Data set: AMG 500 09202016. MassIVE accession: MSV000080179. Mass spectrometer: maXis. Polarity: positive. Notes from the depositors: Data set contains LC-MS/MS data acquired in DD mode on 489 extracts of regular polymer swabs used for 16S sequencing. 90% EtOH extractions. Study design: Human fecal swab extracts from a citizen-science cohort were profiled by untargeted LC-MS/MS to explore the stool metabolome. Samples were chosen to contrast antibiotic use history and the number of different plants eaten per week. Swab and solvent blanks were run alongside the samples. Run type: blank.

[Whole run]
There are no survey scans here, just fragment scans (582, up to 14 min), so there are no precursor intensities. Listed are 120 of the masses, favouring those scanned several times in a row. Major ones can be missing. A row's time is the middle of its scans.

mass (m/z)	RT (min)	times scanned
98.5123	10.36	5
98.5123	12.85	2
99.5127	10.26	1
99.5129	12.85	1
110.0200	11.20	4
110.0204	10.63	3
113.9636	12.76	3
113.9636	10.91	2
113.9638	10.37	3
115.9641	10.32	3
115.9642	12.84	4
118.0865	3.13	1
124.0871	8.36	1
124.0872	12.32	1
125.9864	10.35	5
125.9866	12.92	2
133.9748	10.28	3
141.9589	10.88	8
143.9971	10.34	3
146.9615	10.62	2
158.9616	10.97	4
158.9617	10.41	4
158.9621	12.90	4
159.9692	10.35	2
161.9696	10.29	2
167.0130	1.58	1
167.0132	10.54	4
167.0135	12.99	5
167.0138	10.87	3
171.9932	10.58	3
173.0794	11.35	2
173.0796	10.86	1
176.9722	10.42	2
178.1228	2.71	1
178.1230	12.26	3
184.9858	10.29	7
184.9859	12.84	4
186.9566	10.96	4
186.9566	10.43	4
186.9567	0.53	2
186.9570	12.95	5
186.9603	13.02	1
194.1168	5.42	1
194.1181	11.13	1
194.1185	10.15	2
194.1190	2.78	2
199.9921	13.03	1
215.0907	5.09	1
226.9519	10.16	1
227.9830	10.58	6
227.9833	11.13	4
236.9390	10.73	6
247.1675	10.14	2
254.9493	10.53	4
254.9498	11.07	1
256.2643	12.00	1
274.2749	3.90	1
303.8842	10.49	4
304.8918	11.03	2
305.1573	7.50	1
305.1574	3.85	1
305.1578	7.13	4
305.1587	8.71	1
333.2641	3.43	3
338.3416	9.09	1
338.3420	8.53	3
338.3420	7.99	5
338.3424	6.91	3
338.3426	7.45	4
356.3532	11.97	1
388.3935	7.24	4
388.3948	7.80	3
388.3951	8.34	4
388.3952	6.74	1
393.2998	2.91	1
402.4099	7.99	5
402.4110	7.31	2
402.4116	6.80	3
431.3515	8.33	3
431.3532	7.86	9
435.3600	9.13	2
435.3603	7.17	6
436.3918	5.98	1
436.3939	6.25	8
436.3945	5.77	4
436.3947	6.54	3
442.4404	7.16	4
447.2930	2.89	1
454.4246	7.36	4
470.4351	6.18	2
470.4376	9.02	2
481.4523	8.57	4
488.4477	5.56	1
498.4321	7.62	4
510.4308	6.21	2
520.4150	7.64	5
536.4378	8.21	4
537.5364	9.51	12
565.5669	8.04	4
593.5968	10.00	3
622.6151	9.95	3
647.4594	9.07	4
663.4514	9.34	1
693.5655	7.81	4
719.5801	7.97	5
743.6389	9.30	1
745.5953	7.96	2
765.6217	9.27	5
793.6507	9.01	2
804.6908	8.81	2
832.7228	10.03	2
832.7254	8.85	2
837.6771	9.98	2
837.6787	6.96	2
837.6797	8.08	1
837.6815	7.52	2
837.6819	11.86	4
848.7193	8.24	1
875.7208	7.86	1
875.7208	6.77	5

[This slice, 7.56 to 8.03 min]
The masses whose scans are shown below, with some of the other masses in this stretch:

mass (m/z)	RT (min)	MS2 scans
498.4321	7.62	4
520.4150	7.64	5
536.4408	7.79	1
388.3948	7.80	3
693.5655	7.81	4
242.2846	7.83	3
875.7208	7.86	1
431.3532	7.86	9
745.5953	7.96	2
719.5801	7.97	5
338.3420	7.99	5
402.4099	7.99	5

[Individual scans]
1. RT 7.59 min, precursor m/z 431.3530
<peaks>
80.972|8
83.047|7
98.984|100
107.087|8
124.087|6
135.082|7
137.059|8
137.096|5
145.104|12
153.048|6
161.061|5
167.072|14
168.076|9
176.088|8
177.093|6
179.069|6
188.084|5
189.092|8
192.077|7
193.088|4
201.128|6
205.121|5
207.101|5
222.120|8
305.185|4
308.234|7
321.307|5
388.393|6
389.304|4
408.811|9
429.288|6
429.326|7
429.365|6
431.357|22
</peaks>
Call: Ion formula probably C28H47O3+. A better scan would help confirm this. Much of the strong signal is not assigned to this ion.

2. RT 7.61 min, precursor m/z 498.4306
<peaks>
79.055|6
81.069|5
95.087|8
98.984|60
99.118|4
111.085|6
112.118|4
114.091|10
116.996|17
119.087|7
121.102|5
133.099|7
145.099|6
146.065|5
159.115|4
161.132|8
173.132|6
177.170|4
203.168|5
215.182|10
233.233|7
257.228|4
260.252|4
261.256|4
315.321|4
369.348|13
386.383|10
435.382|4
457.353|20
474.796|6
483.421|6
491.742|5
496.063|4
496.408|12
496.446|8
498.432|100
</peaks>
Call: Not annotated.

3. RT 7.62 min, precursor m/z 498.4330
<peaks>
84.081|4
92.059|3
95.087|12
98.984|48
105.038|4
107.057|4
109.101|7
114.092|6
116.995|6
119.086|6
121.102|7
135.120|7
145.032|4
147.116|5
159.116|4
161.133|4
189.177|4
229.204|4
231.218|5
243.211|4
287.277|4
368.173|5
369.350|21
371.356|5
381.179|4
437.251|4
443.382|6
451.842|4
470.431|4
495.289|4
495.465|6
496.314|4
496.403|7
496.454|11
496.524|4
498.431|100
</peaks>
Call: No confident match or formula.

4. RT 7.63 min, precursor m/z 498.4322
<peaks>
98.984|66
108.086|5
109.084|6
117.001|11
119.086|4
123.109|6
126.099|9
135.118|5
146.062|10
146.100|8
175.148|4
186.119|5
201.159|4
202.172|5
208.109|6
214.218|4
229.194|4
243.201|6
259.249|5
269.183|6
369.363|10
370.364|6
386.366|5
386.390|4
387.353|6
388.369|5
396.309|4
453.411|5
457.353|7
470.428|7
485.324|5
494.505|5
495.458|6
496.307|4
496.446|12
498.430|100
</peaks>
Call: No annotation.

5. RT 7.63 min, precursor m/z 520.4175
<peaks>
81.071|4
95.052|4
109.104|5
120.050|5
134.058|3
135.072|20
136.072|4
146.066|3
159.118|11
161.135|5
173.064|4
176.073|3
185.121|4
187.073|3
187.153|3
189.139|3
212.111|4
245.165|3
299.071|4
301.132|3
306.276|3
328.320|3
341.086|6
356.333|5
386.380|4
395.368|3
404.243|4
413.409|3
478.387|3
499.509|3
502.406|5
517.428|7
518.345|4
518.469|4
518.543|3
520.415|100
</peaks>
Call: Neutral losses: H2O to 502.406.

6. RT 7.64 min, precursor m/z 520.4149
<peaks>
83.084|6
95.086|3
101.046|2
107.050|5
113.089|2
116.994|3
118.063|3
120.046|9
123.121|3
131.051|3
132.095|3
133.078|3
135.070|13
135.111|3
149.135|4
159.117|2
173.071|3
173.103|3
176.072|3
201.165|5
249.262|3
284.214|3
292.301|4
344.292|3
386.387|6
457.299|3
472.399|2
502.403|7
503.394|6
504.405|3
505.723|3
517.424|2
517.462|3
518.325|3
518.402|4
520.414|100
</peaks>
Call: Neutral losses: H2O to 502.403.

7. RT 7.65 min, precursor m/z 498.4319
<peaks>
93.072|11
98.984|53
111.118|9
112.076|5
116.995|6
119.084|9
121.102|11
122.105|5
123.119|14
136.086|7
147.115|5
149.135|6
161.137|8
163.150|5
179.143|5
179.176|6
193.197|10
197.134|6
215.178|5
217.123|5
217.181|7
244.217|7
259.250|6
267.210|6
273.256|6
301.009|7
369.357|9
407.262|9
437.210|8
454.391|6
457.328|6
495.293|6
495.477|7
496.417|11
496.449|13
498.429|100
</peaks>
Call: Unknown.

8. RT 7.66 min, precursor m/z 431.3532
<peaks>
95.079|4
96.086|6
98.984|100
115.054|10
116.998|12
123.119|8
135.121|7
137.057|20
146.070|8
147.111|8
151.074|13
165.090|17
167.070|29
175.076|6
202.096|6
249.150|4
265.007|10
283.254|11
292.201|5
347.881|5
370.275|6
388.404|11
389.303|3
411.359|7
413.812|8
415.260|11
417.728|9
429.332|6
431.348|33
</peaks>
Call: Ion formula probably C28H47O3+. A better scan would help confirm this. Much of the strong signal is not assigned to this ion.

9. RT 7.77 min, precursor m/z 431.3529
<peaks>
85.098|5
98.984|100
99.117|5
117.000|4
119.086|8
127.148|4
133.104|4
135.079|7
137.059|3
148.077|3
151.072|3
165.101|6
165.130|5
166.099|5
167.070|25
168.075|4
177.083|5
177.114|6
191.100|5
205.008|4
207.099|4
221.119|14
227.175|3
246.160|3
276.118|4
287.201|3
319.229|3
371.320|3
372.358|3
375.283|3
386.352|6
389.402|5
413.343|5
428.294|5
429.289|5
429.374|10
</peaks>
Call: Ion formula probably C28H47O3+. A better scan would help confirm this. Much of the strong signal is not assigned to this ion.

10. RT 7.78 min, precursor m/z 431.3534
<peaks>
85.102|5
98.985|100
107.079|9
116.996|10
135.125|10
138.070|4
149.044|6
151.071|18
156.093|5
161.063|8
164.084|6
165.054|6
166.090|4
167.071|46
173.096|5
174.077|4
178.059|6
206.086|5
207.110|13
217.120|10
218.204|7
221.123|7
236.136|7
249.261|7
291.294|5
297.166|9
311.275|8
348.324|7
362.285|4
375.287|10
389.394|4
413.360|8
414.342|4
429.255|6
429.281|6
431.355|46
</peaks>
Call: Ion formula probably C28H47O3+. A better scan would help confirm this. Much of the strong signal is not assigned to this ion.

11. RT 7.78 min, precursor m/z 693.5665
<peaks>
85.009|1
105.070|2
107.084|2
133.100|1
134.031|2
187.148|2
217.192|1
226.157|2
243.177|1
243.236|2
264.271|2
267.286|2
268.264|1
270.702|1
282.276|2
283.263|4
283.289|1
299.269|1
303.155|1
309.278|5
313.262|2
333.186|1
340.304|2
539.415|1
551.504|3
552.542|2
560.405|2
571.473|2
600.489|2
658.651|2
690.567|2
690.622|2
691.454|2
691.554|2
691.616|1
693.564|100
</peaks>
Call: No confident match or formula.

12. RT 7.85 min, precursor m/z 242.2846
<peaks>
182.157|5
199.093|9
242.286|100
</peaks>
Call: Ion formula C16H36N+; adduct and structure open. A better scan would help confirm this.

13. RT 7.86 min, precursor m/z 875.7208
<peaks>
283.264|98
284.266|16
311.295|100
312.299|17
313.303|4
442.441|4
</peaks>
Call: Tentatively CCCCCCCCCCCCCCCCCC(=O)OCCOCCOCCOCCOCCOCCOCCOCCOC(=O)CCCCCCCCCCCCCCC or a related isomer (C50H98O11, [M+H]+). Estimated probability 0.51.
Peak formulas, by exact mass: 283.264 C18H35O2+; 311.295 C20H39O2+
Chance of each structure for C50H98O11 [M+H]+: CCCCCCCCCCCCCCCCCC(=O)OCCOCCOCCOCCOCCOCCOCCOCCOC(=O)CCCCCCCCCCCCCCC (0.40); none of these (0.60)

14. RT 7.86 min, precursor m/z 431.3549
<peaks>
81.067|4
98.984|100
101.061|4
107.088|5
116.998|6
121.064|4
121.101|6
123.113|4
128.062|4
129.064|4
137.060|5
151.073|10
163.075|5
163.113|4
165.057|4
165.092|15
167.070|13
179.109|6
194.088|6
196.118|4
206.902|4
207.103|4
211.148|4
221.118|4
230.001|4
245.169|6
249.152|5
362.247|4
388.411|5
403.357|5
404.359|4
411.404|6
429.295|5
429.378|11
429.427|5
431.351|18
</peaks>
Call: Ion formula probably C28H47O3+. A better scan would help confirm this. Much of the strong signal is not assigned to this ion.

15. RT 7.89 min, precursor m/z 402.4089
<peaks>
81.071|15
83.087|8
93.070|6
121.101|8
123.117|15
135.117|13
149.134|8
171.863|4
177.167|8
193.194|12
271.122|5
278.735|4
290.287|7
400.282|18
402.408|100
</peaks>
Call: Ion formula C28H52N+; adduct and structure open. Estimated probability 0.91.
Peak formulas, by exact mass: 81.071 C6H9+; 93.070 C7H9+; 121.101 C9H13+; 123.117 C9H15+; 135.117 C10H15+; 193.194 C14H25+; 402.408 C28H52N+ precursor

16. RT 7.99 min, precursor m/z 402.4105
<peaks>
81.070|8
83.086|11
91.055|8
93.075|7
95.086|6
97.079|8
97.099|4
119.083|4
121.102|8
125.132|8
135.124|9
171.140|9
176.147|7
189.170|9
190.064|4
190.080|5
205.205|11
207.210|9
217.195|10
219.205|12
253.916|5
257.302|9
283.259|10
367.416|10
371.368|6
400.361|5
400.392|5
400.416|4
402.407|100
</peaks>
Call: Ion formula probably C28H52N+. A better scan would help confirm this.

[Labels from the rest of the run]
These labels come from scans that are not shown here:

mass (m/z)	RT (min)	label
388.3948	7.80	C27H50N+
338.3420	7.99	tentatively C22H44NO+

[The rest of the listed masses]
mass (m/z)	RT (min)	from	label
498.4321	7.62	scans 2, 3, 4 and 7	not assigned
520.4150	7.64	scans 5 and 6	not assigned
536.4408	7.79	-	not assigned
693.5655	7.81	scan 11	not assigned
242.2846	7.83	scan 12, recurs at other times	probably C16H36N+ (perhaps background, or a peak's tail)
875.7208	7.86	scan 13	tentatively CCCCCCCCCCCCCCCCCC(=O)OCCOCCOCCOCCOCCOCCOCCOCCOC(=O)CCCCCCCCCCCCCCC or an isomer, C50H98O11 [M+H]+, usually a lab contaminant
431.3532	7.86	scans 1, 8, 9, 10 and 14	tentatively C28H47O3+ (the spectrum may be mixed)
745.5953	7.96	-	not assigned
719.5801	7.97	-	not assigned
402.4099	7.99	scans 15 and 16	C28H52N+